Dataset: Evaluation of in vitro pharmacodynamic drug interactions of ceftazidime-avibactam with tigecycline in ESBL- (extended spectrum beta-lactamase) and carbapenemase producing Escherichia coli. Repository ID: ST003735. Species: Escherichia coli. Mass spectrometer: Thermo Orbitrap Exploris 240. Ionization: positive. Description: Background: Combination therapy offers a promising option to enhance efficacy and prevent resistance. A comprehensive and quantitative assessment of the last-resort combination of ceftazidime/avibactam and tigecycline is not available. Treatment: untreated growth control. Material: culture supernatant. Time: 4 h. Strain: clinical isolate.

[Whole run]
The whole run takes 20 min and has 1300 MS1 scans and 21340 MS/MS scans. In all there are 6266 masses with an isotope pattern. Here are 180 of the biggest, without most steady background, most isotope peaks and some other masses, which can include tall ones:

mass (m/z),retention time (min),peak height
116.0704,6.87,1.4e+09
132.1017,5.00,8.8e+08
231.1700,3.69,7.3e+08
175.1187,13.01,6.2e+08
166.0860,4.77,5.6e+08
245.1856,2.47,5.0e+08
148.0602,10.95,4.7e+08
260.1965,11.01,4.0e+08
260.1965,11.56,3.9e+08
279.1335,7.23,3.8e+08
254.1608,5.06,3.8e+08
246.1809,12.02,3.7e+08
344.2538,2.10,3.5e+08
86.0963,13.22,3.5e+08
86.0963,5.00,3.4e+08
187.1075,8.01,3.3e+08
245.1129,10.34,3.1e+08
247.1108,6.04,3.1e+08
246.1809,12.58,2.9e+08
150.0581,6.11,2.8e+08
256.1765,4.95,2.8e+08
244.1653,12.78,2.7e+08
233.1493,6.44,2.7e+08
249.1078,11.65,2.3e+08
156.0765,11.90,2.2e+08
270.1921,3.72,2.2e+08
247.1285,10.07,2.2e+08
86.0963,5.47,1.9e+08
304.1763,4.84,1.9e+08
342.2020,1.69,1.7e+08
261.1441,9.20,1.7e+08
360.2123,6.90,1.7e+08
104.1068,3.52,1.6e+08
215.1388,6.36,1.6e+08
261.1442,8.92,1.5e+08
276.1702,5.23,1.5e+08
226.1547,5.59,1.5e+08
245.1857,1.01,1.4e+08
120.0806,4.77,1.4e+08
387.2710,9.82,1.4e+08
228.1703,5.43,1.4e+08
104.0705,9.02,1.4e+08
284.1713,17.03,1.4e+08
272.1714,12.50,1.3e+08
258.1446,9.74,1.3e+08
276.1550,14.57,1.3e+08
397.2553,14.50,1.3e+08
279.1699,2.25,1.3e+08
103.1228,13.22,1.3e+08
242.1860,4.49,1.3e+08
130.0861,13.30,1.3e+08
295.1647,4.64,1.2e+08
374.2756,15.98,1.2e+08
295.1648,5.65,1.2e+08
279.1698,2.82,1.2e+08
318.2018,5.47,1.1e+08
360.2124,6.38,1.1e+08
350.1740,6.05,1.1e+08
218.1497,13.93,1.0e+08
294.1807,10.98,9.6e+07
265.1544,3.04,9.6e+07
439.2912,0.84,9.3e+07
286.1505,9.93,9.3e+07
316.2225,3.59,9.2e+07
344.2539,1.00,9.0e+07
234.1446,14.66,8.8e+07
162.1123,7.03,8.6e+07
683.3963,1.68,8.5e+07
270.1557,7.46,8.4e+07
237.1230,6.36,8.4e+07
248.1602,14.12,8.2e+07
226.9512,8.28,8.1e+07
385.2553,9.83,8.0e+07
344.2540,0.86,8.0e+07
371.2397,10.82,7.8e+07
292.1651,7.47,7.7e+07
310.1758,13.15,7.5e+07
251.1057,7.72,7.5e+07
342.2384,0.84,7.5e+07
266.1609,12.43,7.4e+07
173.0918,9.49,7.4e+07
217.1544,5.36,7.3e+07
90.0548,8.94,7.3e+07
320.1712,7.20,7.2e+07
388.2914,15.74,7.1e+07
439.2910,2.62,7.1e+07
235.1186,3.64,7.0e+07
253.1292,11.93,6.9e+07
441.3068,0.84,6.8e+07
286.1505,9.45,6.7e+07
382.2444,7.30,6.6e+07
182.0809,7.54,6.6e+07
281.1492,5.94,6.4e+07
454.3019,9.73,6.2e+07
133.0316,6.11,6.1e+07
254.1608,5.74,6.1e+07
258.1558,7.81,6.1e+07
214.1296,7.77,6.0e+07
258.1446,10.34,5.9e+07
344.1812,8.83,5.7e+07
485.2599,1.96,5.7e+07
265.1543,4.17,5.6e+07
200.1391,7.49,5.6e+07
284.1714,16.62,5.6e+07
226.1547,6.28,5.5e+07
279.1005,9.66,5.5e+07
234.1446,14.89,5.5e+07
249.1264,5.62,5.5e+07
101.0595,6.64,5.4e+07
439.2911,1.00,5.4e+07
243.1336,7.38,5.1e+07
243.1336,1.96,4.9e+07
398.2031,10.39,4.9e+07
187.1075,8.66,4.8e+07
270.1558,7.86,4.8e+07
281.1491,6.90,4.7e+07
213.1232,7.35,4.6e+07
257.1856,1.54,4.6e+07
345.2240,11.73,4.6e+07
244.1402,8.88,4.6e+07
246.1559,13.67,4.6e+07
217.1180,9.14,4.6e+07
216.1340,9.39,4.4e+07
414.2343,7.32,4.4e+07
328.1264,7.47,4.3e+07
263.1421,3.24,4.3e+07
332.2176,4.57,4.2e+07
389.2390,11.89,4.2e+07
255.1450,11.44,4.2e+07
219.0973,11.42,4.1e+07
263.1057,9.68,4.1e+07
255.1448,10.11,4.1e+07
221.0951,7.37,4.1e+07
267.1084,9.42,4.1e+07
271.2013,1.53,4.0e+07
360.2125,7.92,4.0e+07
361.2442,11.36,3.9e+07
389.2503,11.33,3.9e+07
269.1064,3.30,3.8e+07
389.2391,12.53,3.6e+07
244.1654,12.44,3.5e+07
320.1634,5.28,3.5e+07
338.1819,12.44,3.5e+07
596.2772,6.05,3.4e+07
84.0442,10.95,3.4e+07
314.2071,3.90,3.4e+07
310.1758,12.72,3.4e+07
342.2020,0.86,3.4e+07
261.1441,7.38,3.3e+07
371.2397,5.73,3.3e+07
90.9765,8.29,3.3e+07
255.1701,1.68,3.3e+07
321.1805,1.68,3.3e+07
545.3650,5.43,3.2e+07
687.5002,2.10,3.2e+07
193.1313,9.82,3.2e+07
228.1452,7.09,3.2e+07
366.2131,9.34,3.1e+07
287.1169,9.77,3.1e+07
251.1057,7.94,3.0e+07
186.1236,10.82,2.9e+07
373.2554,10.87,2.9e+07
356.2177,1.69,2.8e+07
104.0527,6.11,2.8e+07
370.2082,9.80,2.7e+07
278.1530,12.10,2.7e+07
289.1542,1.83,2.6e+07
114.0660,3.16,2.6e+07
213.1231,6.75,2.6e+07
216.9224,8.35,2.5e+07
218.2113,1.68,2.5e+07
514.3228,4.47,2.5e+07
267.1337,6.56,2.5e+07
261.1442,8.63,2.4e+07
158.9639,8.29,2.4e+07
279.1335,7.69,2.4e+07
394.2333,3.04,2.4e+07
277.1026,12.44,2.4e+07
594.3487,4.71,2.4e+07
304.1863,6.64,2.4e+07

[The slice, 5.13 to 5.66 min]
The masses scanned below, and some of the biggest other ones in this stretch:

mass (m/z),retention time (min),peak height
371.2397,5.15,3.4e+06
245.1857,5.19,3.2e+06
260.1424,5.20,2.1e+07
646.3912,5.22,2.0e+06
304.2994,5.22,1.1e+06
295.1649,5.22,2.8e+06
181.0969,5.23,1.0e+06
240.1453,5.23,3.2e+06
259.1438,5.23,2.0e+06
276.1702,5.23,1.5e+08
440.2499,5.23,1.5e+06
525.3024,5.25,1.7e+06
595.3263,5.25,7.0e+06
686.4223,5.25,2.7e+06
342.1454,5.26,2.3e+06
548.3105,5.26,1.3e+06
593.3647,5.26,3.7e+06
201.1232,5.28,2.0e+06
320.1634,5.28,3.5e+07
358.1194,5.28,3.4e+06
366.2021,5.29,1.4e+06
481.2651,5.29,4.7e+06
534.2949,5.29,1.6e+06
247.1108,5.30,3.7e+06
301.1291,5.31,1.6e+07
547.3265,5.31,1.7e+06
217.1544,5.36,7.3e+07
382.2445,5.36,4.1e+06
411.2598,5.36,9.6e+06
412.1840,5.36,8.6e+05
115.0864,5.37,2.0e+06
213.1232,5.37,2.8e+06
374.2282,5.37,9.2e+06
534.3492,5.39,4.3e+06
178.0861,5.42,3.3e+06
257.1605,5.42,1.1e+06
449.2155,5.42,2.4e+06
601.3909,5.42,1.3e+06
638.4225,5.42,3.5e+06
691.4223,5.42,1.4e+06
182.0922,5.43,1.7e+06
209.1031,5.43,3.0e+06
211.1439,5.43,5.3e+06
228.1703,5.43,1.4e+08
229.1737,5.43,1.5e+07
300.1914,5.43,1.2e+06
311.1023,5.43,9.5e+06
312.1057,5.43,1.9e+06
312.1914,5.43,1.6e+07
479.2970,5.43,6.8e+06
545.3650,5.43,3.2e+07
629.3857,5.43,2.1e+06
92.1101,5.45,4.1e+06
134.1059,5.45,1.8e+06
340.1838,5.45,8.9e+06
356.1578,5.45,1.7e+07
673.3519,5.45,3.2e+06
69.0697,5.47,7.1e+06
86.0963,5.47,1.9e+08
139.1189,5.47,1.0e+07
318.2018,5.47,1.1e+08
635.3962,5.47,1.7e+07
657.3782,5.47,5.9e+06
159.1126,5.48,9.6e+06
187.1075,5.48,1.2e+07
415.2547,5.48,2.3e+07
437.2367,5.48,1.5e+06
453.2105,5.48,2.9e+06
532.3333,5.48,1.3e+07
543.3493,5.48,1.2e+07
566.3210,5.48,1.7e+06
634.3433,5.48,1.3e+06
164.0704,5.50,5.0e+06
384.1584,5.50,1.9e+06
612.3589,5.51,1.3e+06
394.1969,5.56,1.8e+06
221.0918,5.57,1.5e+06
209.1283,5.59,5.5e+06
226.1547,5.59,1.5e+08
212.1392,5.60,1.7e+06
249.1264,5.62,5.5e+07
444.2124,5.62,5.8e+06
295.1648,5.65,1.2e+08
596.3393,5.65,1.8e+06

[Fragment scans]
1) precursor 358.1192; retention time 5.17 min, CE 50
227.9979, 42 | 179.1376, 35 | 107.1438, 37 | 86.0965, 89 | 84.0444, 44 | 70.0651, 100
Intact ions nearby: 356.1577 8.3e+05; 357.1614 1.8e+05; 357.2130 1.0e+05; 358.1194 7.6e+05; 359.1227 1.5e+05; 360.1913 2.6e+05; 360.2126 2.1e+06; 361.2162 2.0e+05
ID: Ion C13H25KN3O4S+, likely [M+K]+ of C13H25N3O4S; structure open. Class: Carboxylic acids and derivatives. This ion alone may not settle the call.
Fragment ions: 70.0651 C4H8N+; 84.0444 C4H6NO+; 86.0965 C5H12N+

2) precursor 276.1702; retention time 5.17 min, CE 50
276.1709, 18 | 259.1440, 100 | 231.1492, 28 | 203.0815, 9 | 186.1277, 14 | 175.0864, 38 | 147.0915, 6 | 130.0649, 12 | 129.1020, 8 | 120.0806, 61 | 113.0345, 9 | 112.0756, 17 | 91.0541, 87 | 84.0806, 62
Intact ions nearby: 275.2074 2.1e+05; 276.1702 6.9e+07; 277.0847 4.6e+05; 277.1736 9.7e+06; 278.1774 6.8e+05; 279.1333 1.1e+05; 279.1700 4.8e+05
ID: The ion is C15H22N3O2+. Class: Carboxylic acids and derivatives.
Fragment ions: 84.0806 C5H10N+; 91.0541 C7H7+; 112.0756 C6H10NO+; 113.0345 C4H5N2O2+; 120.0806 C8H10N+; 129.1020 C6H13N2O+; 130.0649 C9H8N+; 147.0915 C9H11N2+; 175.0864 C10H11N2O+; 186.1277 C13H16N+; 203.0815 C11H11N2O2+; 231.1492 C14H19N2O+; 259.1440 C15H19N2O2+; 276.1709 C15H22N3O2+ (precursor)

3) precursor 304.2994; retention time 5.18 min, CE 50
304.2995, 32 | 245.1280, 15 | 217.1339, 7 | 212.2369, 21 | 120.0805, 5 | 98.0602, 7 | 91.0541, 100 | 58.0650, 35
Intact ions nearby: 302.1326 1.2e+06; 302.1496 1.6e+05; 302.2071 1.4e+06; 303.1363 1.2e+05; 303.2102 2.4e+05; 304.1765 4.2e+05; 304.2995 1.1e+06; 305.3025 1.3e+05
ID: The ion is C21H38N+.
Fragment ions: 58.0650 C3H8N+; 91.0541 C7H7+; 120.0805 C8H10N+; 212.2369 C14H30N+; 304.2995 C21H38N+ (precursor)

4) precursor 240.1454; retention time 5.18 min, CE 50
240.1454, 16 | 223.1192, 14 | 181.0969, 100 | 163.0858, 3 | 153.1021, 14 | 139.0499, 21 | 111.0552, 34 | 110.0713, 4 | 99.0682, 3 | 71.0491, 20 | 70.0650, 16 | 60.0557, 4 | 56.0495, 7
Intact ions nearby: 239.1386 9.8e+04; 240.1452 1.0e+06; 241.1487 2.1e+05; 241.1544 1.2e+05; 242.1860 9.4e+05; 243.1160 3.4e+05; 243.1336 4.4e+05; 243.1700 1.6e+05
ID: The ion is C10H18N5O2+.
Fragment ions: 56.0495 C3H6N+; 70.0650 C4H8N+; 71.0491 C4H7O+; 111.0552 C5H7N2O+; 139.0499 C6H7N2O2+; 153.1021 C8H13N2O+; 181.0969 C9H13N2O2+; 223.1192 C10H15N4O2+; 240.1454 C10H18N5O2+ (precursor)

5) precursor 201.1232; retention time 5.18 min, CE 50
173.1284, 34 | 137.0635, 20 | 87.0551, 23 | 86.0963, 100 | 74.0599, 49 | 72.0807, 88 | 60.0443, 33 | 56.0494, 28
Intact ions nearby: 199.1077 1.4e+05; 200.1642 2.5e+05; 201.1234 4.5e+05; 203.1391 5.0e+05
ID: The ion is C9H17N2O3+. Class: Carboxylic acids and derivatives.
Fragment ions: 56.0494 C3H6N+; 60.0443 C2H6NO+; 72.0807 C4H10N+; 74.0599 C3H8NO+; 86.0963 C5H12N+; 87.0551 C3H7N2O+; 173.1284 C8H17N2O2+

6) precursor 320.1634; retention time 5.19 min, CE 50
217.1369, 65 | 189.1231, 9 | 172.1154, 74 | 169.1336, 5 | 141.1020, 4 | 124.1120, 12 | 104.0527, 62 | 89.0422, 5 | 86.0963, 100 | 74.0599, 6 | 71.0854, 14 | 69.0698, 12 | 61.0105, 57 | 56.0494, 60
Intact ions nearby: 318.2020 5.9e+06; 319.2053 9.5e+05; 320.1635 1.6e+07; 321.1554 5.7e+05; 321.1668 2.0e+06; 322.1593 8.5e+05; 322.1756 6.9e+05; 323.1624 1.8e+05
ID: Appears at about the same time as scan 1, and together they fit one molecule, C13H25N3O4S, as [M+K]+ there and [M+H]+ here. The ion is then C13H26N3O4S+.
Candidates for C13H25N3O4S [M+H]+, with the chance of each: 35% Met-Ile-Gly, CCC(C)C(NC(=O)C(N)CCSC)C(=O)NCC(=O)O; 8% Met-Leu-Gly, CSCCC(N)C(=O)NC(CC(C)C)C(=O)NCC(=O)O; 57% not listed
Fragment ions: 56.0494 C3H6N+; 61.0105 C2H5S+; 69.0698 C5H9+; 71.0854 C5H11+; 74.0599 C3H8NO+; 86.0963 C5H12N+; 89.0422 C4H9S+; 104.0527 C4H10NS+; 124.1120 C8H14N+; 141.1020 C7H13N2O+; 169.1336 C9H17N2O+; 172.1154 C9H18NS+; 189.1231 C8H17N2O3+; 217.1369 C10H21N2OS+

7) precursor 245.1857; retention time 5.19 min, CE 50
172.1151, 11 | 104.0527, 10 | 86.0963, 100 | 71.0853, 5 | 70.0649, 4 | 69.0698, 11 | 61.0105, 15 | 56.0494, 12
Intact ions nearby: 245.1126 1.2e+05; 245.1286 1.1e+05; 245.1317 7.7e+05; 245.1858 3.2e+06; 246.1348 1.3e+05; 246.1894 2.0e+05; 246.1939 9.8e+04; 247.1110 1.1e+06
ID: Ion C12H25N2O3+, likely [M+H]+ of C12H24N2O3; structure open. Class: Carboxylic acids and derivatives.
Fragment ions: 56.0494 C3H6N+; 69.0698 C5H9+; 70.0649 C4H8N+; 71.0853 C5H11+; 86.0963 C5H12N+

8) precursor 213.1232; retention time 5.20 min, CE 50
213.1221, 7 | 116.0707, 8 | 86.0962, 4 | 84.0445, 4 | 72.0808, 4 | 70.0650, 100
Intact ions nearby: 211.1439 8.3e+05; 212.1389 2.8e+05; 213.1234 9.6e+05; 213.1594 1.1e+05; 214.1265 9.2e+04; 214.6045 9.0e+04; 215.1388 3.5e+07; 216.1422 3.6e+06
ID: The ion is C10H17N2O3+. Class: Carboxylic acids and derivatives. Possibly formed in the source.
Fragment ions: 70.0650 C4H8N+; 84.0445 C4H6NO+; 116.0707 C5H10NO2+; 213.1221 C10H17N2O3+ (precursor)

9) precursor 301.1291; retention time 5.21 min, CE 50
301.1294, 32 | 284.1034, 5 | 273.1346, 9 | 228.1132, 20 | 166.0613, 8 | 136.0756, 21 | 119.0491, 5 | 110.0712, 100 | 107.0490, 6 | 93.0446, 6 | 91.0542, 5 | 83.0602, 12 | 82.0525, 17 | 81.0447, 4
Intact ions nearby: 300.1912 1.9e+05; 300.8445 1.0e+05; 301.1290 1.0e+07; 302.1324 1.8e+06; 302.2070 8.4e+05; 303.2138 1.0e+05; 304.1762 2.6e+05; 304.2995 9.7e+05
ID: Ion C15H17N4O3+, likely [M+H]+ of C15H16N4O3; structure open. Class: Carboxylic acids and derivatives.
Candidates, with the chance of each: 19% O=C1NC(Cc2cnc[nH]2)C(=O)NC1Cc1ccc(O)cc1 as [M+H]+ (in silico); 5% YH dipeptide, NC(Cc1ccc(O)cc1)C(=O)NC(Cc1cnc[nH]1)C(=O)O as [M+H-H2O]+; 76% not listed
Fragment ions: 81.0447 C4H5N2+; 83.0602 C4H7N2+; 91.0542 C7H7+; 93.0446 C5H5N2+; 107.0490 C7H7O+; 110.0712 C5H8N3+; 119.0491 C8H7O+; 136.0756 C8H10NO+; 166.0613 C7H8N3O2+; 228.1132 C13H14N3O+; 273.1346 C14H17N4O2+; 284.1034 C15H14N3O3+; 301.1294 C15H17N4O3+ (precursor)

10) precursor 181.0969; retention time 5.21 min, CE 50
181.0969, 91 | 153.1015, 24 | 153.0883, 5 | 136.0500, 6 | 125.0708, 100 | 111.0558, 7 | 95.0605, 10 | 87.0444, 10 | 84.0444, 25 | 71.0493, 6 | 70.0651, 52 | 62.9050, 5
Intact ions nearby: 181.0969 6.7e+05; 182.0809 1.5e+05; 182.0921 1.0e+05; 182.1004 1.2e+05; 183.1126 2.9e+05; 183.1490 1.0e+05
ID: The ion is C9H13N2O2+.
Fragment ions: 70.0651 C4H8N+; 71.0493 C4H7O+; 84.0444 C4H6NO+; 87.0444 C4H7O2+; 95.0605 C5H7N2+; 111.0558 C5H7N2O+; 125.0708 C6H9N2O+; 153.1015 C8H13N2O+; 181.0969 C9H13N2O2+ (precursor)

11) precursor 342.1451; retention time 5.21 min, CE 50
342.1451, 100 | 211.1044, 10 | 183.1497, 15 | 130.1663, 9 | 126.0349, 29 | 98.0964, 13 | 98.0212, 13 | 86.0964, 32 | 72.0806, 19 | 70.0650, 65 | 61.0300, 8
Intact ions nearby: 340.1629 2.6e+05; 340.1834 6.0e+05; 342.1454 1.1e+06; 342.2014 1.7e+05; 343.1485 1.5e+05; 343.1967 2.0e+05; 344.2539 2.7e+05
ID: Comes out with scan 1, and together they fit one molecule, C13H25N3O4S, as [M+K]+ there and [M+Na]+ here. That would make the ion C13H25N3NaO4S+.
Fragment ions: 70.0650 C4H8N+; 72.0806 C4H10N+; 86.0964 C5H12N+; 98.0212 C2H5NNaO2+; 98.0964 C6H12N+; 126.0349 C4H9NNaS+; 183.1497 C10H19N2O+; 211.1044 C8H16N2NaO3+; 342.1451 C13H25N3NaO4S+ (precursor)

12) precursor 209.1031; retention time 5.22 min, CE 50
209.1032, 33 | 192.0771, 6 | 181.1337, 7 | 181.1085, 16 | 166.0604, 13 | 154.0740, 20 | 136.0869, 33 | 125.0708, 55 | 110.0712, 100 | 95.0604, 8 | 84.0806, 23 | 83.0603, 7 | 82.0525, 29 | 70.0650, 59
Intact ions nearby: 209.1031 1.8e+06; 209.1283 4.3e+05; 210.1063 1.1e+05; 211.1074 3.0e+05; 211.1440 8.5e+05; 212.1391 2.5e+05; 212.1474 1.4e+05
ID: The ion is C9H13N4O2+. Class: Carboxylic acids and derivatives.
Fragment ions: 70.0650 C4H8N+; 83.0603 C4H7N2+; 84.0806 C5H10N+; 95.0604 C5H7N2+; 110.0712 C5H8N3+; 125.0708 C6H9N2O+; 136.0869 C7H10N3+; 154.0740 C7H10N2O2+•; 166.0604 C7H8N3O2+; 181.1085 C8H13N4O+; 192.0771 C9H10N3O2+; 209.1032 C9H13N4O2+ (precursor)

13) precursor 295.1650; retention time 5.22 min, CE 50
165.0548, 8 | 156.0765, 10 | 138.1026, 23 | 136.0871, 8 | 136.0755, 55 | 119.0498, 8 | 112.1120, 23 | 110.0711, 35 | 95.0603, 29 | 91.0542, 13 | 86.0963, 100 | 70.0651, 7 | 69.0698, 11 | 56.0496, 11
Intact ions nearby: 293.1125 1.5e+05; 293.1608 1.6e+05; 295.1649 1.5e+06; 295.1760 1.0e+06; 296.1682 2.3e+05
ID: H-Leu-Tyr-OH, CC(C)CC(N)C(=O)NC(Cc1ccc(O)cc1)C(=O)O or a close isomer (C15H22N2O4, [M+H]+). Class: Carboxylic acids and derivatives.
Candidates for C15H22N2O4 [M+H]+, with the chance of each: 29% H-Leu-Tyr-OH, CC(C)CC(N)C(=O)NC(Cc1ccc(O)cc1)C(=O)O; 14% Ile-Tyr, CCC(C)C(N)C(=O)NC(Cc1ccc(O)cc1)C(=O)O; 57% not listed
Fragment ions: 56.0496 C3H6N+; 69.0698 C5H9+; 70.0651 C4H8N+; 86.0963 C5H12N+; 91.0542 C7H7+; 95.0603 C5H7N2+; 112.1120 C7H14N+; 119.0498 C8H7O+; 136.0755 C8H10NO+; 165.0548 C9H9O3+

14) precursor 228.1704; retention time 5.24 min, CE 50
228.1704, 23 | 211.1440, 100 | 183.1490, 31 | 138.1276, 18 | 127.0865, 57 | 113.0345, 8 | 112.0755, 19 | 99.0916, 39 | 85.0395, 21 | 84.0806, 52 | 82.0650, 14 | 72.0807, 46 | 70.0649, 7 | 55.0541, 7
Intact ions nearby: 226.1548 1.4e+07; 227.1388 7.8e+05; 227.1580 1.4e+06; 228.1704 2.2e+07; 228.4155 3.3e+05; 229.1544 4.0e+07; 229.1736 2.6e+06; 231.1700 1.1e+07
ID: The ion is C11H22N3O2+. Class: Carboxylic acids and derivatives.
Candidates for C11H21N3O2 [M+H]+, with the chance of each: 10% 3-(4-aminobutyl)-6-propan-2-ylpiperazine-2,5-dione, CC(C)C1NC(=O)C(CCCCN)NC1=O (in silico); 90% not listed
Fragment ions: 55.0541 C4H7+; 70.0649 C4H8N+; 72.0807 C4H10N+; 82.0650 C5H8N+; 84.0806 C5H10N+; 85.0395 C3H5N2O+; 99.0916 C5H11N2+; 112.0755 C6H10NO+; 113.0345 C4H5N2O2+; 127.0865 C6H11N2O+; 138.1276 C9H16N+; 183.1490 C10H19N2O+; 211.1440 C11H19N2O2+; 228.1704 C11H22N3O2+ (precursor)

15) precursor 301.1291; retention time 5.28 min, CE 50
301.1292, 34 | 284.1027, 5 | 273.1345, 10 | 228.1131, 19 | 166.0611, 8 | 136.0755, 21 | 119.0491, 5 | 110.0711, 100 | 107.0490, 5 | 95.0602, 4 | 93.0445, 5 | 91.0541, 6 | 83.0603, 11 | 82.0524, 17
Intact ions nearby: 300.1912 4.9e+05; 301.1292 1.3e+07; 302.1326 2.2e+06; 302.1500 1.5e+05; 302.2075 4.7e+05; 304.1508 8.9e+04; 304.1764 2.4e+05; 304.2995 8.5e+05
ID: Ion C15H17N4O3+, likely [M+H]+ of C15H16N4O3; structure open. Class: Carboxylic acids and derivatives.
Candidates, with the chance of each: 19% O=C1NC(Cc2cnc[nH]2)C(=O)NC1Cc1ccc(O)cc1 as [M+H]+ (in silico); 5% YH dipeptide, NC(Cc1ccc(O)cc1)C(=O)NC(Cc1cnc[nH]1)C(=O)O as [M+H-H2O]+; 76% not listed
Fragment ions: 83.0603 C4H7N2+; 91.0541 C7H7+; 93.0445 C5H5N2+; 107.0490 C7H7O+; 110.0711 C5H8N3+; 119.0491 C8H7O+; 136.0755 C8H10NO+; 166.0611 C7H8N3O2+; 228.1131 C13H14N3O+; 273.1345 C14H17N4O2+; 284.1027 C15H14N3O3+; 301.1292 C15H17N4O3+ (precursor)

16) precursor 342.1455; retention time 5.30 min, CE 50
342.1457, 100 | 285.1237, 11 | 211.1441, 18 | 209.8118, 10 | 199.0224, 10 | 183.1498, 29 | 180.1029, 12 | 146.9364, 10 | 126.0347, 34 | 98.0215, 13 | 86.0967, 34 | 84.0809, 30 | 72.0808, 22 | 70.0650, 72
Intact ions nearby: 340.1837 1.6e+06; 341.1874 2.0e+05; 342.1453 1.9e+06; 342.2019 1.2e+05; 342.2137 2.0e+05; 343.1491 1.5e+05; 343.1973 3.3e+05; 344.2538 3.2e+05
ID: Elutes with scan 1, and the two masses fit one molecule, C13H25N3O4S, as [M+K]+ there and [M+Na]+ here. That would make the ion C13H25N3NaO4S+.
Fragment ions: 70.0650 C4H8N+; 72.0808 C4H10N+; 84.0809 C5H10N+; 86.0967 C5H12N+; 98.0215 C2H5NNaO2+; 183.1498 C10H19N2O+; 211.1441 C11H19N2O2+; 285.1237 C11H22N2NaO3S+; 342.1457 C13H25N3NaO4S+ (precursor)

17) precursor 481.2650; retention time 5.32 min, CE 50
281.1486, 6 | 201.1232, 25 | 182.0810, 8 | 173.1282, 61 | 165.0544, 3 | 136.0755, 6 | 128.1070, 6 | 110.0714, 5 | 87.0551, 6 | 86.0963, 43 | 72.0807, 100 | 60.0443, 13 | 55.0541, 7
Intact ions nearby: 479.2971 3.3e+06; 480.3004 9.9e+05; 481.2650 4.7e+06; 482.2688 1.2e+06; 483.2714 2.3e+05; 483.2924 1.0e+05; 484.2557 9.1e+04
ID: Ion C23H37N4O7+, likely [M+H]+ of C23H36N4O7; structure open. Class: Polypeptides.
Candidates for C23H36N4O7 [M+H]+, with the chance of each: 15% CC(C)CC(NC(=O)C(N)CO)C(=O)NC(C(=O)NC(Cc1ccc(O)cc1)C(=O)O)C(C)C (in silico); 4% CCC(C)C(NC(=O)C(N)CO)C(=O)NC(C(=O)NC(Cc1ccc(O)cc1)C(=O)O)C(C)C (in silico); 81% not listed
Fragment ions: 55.0541 C4H7+; 60.0443 C2H6NO+; 72.0807 C4H10N+; 86.0963 C5H12N+; 87.0551 C3H7N2O+; 110.0714 C5H8N3+; 128.1070 C7H14NO+; 136.0755 C8H10NO+; 173.1282 C8H17N2O2+; 182.0810 C9H12NO3+; 201.1232 C9H17N2O3+; 281.1486 C14H21N2O4+

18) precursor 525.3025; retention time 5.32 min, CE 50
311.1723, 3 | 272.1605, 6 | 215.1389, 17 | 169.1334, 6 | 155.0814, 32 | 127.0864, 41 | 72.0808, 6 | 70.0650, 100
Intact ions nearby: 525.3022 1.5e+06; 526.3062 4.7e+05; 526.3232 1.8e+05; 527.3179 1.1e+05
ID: Ion C24H41N6O7+, likely [M+H]+ of C24H40N6O7; structure open. Class: Polypeptides.
Candidates for C24H40N6O7 [M+H]+, with the chance of each: 18% CC(C)C(NC(=O)C1CCCN1C(=O)CNC(=O)C(NC(=O)C1CCCN1C(=O)CN)C(C)C)C(=O)O (in silico); 82% not listed
Fragment ions: 70.0650 C4H8N+; 72.0808 C4H10N+; 127.0864 C6H11N2O+; 155.0814 C7H11N2O2+; 169.1334 C9H17N2O+; 215.1389 C10H19N2O3+; 272.1605 C12H22N3O4+

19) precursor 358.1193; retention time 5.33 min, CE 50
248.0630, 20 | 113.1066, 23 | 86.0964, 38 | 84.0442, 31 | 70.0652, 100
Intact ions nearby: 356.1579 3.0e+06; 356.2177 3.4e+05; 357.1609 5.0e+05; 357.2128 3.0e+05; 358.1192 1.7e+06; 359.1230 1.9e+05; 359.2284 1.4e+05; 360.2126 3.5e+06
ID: Ion C13H25KN3O4S+, likely [M+K]+ of C13H25N3O4S; structure open. This ion alone may not settle the call.
Fragment ions: 70.0652 C4H8N+; 84.0442 C4H6NO+; 86.0964 C5H12N+; 113.1066 C6H13N2+; 248.0630 C12H17KOS+•

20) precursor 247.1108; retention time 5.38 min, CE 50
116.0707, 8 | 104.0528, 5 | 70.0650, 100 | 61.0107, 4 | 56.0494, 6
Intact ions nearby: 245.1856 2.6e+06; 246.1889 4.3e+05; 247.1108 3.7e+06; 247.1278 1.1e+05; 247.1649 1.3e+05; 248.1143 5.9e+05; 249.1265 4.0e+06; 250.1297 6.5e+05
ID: The ion is C10H19N2O3S+. Class: Carboxylic acids and derivatives.
Fragment ions: 56.0494 C3H6N+; 70.0650 C4H8N+; 104.0528 C4H10NS+; 116.0707 C5H10NO2+

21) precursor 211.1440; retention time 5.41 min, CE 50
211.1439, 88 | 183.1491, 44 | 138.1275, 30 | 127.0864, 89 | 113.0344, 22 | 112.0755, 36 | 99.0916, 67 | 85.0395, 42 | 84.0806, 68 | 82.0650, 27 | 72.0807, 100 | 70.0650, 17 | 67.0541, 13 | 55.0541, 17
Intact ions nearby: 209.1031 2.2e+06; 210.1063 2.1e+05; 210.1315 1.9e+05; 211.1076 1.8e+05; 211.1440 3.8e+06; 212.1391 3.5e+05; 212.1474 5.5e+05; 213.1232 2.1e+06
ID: Elutes with scan 14, whose fragments include this mass, so it may be a piece broken off in the ion source. Without that clue: Ion C11H19N2O2+, likely [M+H]+ of C11H18N2O2; structure open. Class: Carboxylic acids and derivatives.
Fragment ions: 55.0541 C4H7+; 67.0541 C5H7+; 70.0650 C4H8N+; 72.0807 C4H10N+; 82.0650 C5H8N+; 84.0806 C5H10N+; 85.0395 C3H5N2O+; 99.0916 C5H11N2+; 112.0755 C6H10NO+; 113.0344 C4H5N2O2+; 127.0864 C6H11N2O+; 138.1275 C9H16N+; 183.1491 C10H19N2O+; 211.1439 C11H19N2O2+ (precursor)

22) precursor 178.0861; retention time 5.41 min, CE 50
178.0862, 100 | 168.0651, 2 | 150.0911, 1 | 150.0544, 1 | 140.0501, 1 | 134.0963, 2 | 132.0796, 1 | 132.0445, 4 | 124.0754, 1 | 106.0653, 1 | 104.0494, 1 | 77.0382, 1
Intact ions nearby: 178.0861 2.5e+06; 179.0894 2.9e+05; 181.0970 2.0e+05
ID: The ion is C10H12NO2+.
Fragment ions: 77.0382 C6H5+; 104.0494 C7H6N+; 106.0653 C7H8N+; 124.0754 C7H10NO+; 132.0445 C8H6NO+; 134.0963 C9H12N+; 150.0544 C8H8NO2+; 150.0911 C9H12NO+; 178.0862 C10H12NO2+ (precursor)

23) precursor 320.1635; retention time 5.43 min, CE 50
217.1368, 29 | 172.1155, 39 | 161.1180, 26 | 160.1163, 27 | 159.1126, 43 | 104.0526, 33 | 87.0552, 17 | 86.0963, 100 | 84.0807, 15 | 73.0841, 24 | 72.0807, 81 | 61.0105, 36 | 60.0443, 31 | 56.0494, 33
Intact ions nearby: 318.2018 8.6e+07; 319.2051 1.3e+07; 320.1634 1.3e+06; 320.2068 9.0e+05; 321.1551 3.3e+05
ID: This mass peaks at the same time as that of scan 1, and together they fit one molecule, C13H25N3O4S, as [M+K]+ there and [M+H]+ here. The ion is then C13H26N3O4S+.
Candidates for C13H25N3O4S [M+H]+, with the chance of each: 16% Met-Ile-Gly, CCC(C)C(NC(=O)C(N)CCSC)C(=O)NCC(=O)O; 84% not listed
Fragment ions: 56.0494 C3H6N+; 60.0443 C2H6NO+; 61.0105 C2H5S+; 72.0807 C4H10N+; 84.0807 C5H10N+; 86.0963 C5H12N+; 87.0552 C3H7N2O+; 104.0526 C4H10NS+; 159.1126 C7H15N2O2+; 161.1180 C8H17O3+; 172.1155 C9H18NS+; 217.1368 C10H21N2OS+

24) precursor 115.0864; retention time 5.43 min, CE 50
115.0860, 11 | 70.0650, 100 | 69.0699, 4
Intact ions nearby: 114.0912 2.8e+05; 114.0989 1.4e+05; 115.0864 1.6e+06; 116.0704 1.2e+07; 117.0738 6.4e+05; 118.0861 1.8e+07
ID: The ion is C5H11N2O+. Class: Carboxylic acids and derivatives. Possibly formed in the source.
Fragment ions: 70.0650 C4H8N+; 115.0860 C5H11N2O+ (precursor)

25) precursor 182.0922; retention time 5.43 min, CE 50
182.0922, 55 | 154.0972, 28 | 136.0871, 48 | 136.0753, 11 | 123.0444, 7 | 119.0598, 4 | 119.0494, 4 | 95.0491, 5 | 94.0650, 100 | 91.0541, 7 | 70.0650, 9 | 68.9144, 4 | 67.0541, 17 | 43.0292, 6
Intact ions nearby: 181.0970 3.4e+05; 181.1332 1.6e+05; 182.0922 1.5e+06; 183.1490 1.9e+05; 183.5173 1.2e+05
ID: Ion C8H12N3O2+, likely [M+H]+ of C8H11N3O2; structure open. Class: Diazines.
Candidates for C8H11N3O2 [M+H]+, with the chance of each: 31% 2-amino-6-propan-2-ylpyrimidine-4-carboxylic acid, CC(C)c1cc(C(=O)O)nc(N)n1; 5% CCCc1cc(C(=O)O)nc(N)n1 (in silico); 64% not listed
Fragment ions: 67.0541 C5H7+; 70.0650 C4H8N+; 91.0541 C7H7+; 94.0650 C6H8N+; 95.0491 C6H7O+; 123.0444 C7H7O2+; 136.0871 C7H10N3+; 154.0972 C7H12N3O+; 182.0922 C8H12N3O2+ (precursor)

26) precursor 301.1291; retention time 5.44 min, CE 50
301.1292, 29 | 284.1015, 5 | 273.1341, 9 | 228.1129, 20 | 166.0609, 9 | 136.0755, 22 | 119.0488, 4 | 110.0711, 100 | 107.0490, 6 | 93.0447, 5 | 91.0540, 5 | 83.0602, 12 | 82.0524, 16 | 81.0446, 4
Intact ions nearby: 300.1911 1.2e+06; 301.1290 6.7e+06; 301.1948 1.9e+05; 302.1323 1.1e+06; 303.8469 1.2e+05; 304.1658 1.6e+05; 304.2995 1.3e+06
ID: Ion C15H17N4O3+, likely [M+H]+ of C15H16N4O3; structure open. Class: Carboxylic acids and derivatives.
Candidates, with the chance of each: 19% O=C1NC(Cc2cnc[nH]2)C(=O)NC1Cc1ccc(O)cc1 as [M+H]+ (in silico); 5% YH dipeptide, NC(Cc1ccc(O)cc1)C(=O)NC(Cc1cnc[nH]1)C(=O)O as [M+H-H2O]+; 76% not listed
Fragment ions: 83.0602 C4H7N2+; 91.0540 C7H7+; 93.0447 C5H5N2+; 107.0490 C7H7O+; 110.0711 C5H8N3+; 119.0488 C8H7O+; 136.0755 C8H10NO+; 166.0609 C7H8N3O2+; 228.1129 C13H14N3O+; 273.1341 C14H17N4O2+; 301.1292 C15H17N4O3+ (precursor)

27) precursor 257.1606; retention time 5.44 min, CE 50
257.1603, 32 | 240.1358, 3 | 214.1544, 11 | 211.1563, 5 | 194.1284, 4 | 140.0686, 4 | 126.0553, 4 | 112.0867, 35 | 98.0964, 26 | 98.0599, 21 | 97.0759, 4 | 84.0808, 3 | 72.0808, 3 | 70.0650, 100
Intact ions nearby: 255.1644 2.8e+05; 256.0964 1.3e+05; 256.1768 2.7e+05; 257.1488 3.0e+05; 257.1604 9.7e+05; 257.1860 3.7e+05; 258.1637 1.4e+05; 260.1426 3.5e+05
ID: Ion C11H21N4O3+, likely [M+H]+ of C11H20N4O3; structure open.
Fragment ions: 70.0650 C4H8N+; 98.0599 C5H8NO+; 98.0964 C6H12N+; 112.0867 C5H10N3+; 214.1544 C10H20N3O2+; 257.1603 C11H21N4O3+ (precursor)

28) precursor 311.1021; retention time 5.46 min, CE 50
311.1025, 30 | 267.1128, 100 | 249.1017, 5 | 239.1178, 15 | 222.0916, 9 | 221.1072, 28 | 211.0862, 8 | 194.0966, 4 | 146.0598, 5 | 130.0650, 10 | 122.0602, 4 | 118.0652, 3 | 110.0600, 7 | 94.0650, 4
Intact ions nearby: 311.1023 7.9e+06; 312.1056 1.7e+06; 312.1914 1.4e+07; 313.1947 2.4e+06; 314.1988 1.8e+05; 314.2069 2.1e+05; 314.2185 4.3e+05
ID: Ion C17H15N2O4+, likely [M+H]+ of C17H14N2O4; structure open.
Fragment ions: 94.0650 C6H8N+; 110.0600 C6H8NO+; 130.0650 C9H8N+; 146.0598 C9H8NO+; 211.0862 C13H11N2O+; 221.1072 C15H13N2+; 222.0916 C15H12NO+; 239.1178 C15H15N2O+; 249.1017 C16H13N2O+; 267.1128 C16H15N2O2+; 311.1025 C17H15N2O4+ (precursor)

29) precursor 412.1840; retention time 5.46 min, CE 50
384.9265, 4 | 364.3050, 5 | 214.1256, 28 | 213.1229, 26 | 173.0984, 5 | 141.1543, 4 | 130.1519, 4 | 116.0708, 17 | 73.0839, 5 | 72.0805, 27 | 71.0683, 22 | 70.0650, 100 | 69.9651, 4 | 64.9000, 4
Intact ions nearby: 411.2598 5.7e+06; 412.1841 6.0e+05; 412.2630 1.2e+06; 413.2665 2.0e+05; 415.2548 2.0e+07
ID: Ion formula probably C17H31KN3O6+. This ion alone may not settle the call. The spectrum may be mixed.
Fragment ions: 70.0650 C4H8N+; 72.0805 C4H10N+; 116.0708 C5H10NO2+; 213.1229 C10H17N2O3+

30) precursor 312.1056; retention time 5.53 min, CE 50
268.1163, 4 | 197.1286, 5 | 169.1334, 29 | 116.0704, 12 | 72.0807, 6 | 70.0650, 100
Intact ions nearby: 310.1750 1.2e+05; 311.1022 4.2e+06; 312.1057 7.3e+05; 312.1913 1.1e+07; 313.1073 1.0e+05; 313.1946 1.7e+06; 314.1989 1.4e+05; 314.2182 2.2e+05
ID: The ion is C17H15N2O4+. What was isolated is the M+1 isotope of that ion. The spectrum may be mixed.

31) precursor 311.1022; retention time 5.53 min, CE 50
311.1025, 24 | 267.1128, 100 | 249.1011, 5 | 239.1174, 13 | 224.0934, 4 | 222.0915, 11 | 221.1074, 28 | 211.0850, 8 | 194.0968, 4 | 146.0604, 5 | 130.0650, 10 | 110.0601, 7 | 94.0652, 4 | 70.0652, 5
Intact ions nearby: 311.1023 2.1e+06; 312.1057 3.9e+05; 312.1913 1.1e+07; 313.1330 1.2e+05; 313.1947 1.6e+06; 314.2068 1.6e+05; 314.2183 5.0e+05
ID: Ion C17H15N2O4+, likely [M+H]+ of C17H14N2O4; structure open.
Fragment ions: 70.0652 C4H8N+; 110.0601 C6H8NO+; 130.0650 C9H8N+; 146.0604 C9H8NO+; 221.1074 C15H13N2+; 222.0915 C15H12NO+; 239.1174 C15H15N2O+; 249.1011 C16H13N2O+; 267.1128 C16H15N2O2+; 311.1025 C17H15N2O4+ (precursor)

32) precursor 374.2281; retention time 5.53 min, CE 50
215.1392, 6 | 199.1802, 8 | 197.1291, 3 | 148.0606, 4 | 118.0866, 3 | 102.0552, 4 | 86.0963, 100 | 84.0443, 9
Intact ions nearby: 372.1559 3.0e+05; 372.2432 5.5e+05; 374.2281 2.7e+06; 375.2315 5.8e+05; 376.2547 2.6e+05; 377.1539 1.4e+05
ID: [M+H]+ of C17H31N3O6; a weak lead is Ile-Ile-Glu, CCC(C)C(N)C(=O)NC(C(=O)NC(CCC(=O)O)C(=O)O)C(C)CC or something close to it.
Candidates for C17H31N3O6 [M+H]+, with the chance of each: 16% Ile-Ile-Glu, CCC(C)C(N)C(=O)NC(C(=O)NC(CCC(=O)O)C(=O)O)C(C)CC; 10% Leu-Leu-Glu, CC(C)CC(N)C(=O)NC(CC(C)C)C(=O)NC(CCC(=O)O)C(=O)O; 7% Ile-Leu-Glu, CCC(C)C(N)C(=O)NC(CC(C)C)C(=O)NC(CCC(=O)O)C(=O)O; 5% Leu-Ile-Glu, CCC(C)C(NC(=O)C(N)CC(C)C)C(=O)NC(CCC(=O)O)C(=O)O; 62% not listed
Fragment ions: 84.0443 C4H6NO+; 86.0963 C5H12N+; 148.0606 C5H10NO4+; 199.1802 C11H23N2O+; 215.1392 C10H19N2O3+

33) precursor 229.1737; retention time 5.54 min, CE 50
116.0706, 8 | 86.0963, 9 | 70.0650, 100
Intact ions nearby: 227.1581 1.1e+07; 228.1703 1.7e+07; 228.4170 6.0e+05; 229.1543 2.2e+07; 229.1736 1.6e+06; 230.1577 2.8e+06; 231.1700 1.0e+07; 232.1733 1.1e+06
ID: The ion is C11H22N3O2+. What was isolated is the M+1 isotope of that ion. The spectrum may be mixed.

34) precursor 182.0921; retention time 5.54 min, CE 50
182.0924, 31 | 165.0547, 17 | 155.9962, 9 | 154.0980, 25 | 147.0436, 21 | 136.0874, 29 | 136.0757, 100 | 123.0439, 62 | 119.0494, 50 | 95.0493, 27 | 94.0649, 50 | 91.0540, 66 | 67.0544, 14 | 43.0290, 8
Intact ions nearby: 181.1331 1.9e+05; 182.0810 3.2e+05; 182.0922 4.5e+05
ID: The ion is C8H12N3O2+.
Fragment ions: 67.0544 C5H7+; 91.0540 C7H7+; 94.0649 C6H8N+; 95.0493 C6H7O+; 123.0439 C7H7O2+; 136.0874 C7H10N3+; 154.0980 C7H12N3O+; 182.0924 C8H12N3O2+ (precursor)

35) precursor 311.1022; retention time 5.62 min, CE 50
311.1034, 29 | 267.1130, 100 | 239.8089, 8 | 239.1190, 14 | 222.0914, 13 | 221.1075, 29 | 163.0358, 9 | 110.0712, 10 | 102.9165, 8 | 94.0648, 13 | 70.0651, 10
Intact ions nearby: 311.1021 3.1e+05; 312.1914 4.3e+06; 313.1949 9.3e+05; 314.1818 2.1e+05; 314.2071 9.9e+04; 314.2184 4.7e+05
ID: The ion is C17H15N2O4+.
Fragment ions: 70.0651 C4H8N+; 94.0648 C6H8N+; 221.1075 C15H13N2+; 222.0914 C15H12NO+; 267.1130 C16H15N2O2+; 311.1034 C17H15N2O4+ (precursor)

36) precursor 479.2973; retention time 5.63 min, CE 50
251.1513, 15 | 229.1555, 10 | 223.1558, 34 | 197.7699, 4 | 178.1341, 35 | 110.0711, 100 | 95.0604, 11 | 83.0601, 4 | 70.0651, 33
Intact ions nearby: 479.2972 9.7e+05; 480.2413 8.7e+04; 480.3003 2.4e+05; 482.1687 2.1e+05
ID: The ion is C23H39N6O5+. Class: Polypeptides.
Fragment ions: 70.0651 C4H8N+; 95.0604 C5H7N2+; 110.0711 C5H8N3+; 178.1341 C10H16N3+; 223.1558 C11H19N4O+; 251.1513 C14H21NO3+•

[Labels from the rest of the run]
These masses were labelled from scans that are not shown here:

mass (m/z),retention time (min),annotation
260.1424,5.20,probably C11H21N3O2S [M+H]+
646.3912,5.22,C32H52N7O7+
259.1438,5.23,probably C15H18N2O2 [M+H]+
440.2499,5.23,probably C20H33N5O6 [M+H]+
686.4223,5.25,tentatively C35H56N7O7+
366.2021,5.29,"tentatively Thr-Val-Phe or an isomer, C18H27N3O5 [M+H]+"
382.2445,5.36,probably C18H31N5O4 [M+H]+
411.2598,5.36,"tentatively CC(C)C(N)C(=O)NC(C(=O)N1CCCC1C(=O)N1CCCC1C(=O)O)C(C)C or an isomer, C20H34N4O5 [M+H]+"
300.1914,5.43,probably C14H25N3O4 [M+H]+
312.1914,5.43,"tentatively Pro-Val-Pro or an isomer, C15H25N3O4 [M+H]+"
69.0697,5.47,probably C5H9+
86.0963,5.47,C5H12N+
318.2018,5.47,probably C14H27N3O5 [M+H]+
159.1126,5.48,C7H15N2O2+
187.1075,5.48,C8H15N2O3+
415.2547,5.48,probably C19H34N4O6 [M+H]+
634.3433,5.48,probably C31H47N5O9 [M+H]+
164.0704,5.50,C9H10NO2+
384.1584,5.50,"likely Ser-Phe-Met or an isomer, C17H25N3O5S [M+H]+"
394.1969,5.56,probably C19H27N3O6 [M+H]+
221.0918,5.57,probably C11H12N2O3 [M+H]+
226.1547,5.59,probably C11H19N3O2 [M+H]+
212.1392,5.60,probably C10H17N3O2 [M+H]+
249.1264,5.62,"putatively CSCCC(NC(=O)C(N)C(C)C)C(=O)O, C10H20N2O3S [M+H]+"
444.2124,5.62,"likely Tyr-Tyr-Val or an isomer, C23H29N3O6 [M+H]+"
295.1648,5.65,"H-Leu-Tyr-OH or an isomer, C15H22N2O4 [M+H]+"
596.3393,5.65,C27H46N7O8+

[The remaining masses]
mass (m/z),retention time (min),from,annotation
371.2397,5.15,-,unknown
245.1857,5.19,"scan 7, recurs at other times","probably C12H24N2O3 [M+H]+ (perhaps background, or a peak's tail)"
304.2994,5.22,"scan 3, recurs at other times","C21H38N+ (perhaps background, or a peak's tail)"
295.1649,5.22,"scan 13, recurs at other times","H-Leu-Tyr-OH or an isomer, C15H22N2O4 [M+H]+ (perhaps background, or a peak's tail)"
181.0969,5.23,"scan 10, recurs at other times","C9H13N2O2+ (perhaps background, or a peak's tail)"
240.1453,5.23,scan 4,C10H18N5O2+
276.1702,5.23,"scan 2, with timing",probably [M+NH4]+ of the molecule that gives 259.1438 (C15H18N2O2)
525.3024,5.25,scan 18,probably C24H40N6O7 [M+H]+
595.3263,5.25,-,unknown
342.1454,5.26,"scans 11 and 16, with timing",probably [M+Na]+ of the molecule that gives 320.1634 (C13H25N3O4S)
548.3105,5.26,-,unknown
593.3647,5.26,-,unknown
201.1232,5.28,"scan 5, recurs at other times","C9H17N2O3+ (perhaps background, or a peak's tail)"
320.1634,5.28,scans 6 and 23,probably C13H25N3O4S [M+H]+
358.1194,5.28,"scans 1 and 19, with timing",probably [M+K]+ of the molecule that gives 320.1634 (C13H25N3O4S)
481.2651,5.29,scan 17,probably C23H36N4O7 [M+H]+
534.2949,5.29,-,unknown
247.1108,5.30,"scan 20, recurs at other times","C10H19N2O3S+ (perhaps background, or a peak's tail)"
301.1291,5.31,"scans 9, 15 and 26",probably C15H16N4O3 [M+H]+
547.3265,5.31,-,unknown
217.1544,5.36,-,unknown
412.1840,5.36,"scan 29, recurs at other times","tentatively C17H31KN3O6+ (the spectrum may be mixed) (perhaps background, or a peak's tail)"
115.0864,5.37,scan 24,C5H11N2O+
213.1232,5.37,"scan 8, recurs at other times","C10H17N2O3+ (perhaps background, or a peak's tail)"
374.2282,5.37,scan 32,"tentatively Ile-Ile-Glu or an isomer, C17H31N3O6 [M+H]+"
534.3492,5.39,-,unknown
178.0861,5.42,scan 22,C10H12NO2+
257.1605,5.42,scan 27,probably C11H20N4O3 [M+H]+
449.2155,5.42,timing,probably [M+K]+ of the molecule that gives 411.2598 (C20H34N4O5)
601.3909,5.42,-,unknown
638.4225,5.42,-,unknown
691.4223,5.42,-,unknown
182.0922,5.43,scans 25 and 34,probably C8H11N3O2 [M+H]+
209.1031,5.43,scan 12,C9H13N4O2+
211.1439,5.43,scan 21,probably C11H18N2O2 [M+H]+
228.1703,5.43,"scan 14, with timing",probably [M+NH4]+ of the molecule that gives 211.1439 (C11H18N2O2)
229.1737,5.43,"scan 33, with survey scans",probably an isotope peak of 228.1703
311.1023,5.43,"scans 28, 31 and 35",probably C17H14N2O4 [M+H]+
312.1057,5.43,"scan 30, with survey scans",probably an isotope peak of 311.1023
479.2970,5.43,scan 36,C23H39N6O5+
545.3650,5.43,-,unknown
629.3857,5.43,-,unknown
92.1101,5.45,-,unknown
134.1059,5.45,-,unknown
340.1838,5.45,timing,probably [M+Na]+ of the molecule that gives 318.2018 (C14H27N3O5)
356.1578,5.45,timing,probably [M+K]+ of the molecule that gives 318.2018 (C14H27N3O5)
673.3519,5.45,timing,probably [2M+K]+ of the molecule that gives 318.2018 (C14H27N3O5)
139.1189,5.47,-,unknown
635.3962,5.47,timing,probably [2M+H]+ of the molecule that gives 318.2018 (C14H27N3O5)
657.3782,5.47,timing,probably [2M+Na]+ of the molecule that gives 318.2018 (C14H27N3O5)
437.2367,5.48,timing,probably [M+Na]+ of the molecule that gives 415.2547 (C19H34N4O6)
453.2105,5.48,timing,probably [M+K]+ of the molecule that gives 415.2547 (C19H34N4O6)
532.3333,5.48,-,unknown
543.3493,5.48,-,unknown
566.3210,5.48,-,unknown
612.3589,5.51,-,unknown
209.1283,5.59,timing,probably [M+H-NH3]+ of the molecule that gives 226.1547 (C11H19N3O2)

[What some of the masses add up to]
- At 5.23 min, 2 masses probably come from one molecule, C15H18N2O2: 259.1438 [M+H]+ and 276.1702 [M+NH4]+.
- At 5.28 min, 3 masses probably come from one molecule, C13H25N3O4S: 320.1634 [M+H]+, 342.1454 [M+Na]+ and 358.1194 [M+K]+.
- At 5.36 min, 2 masses probably come from one molecule, tentatively CC(C)C(N)C(=O)NC(C(=O)N1CCCC1C(=O)N1CCCC1C(=O)O)C(C)C or an isomer (C20H34N4O5): 411.2598 [M+H]+ and 449.2155 [M+K]+.
- At 5.43 min, 2 masses probably come from one molecule, C11H18N2O2: 211.1439 [M+H]+ and 228.1703 [M+NH4]+.
- At 5.47 min, 6 masses probably come from one molecule, C14H27N3O5: 318.2018 [M+H]+, 340.1838 [M+Na]+, 356.1578 [M+K]+, 635.3962 [2M+H]+, 657.3782 [2M+Na]+ and 673.3519 [2M+K]+.
- At 5.48 min, 3 masses probably come from one molecule, C19H34N4O6: 415.2547 [M+H]+, 437.2367 [M+Na]+ and 453.2105 [M+K]+.
- At 5.59 min, 2 masses probably come from one molecule, C11H19N3O2: 226.1547 [M+H]+ and 209.1283 [M+H-NH3]+.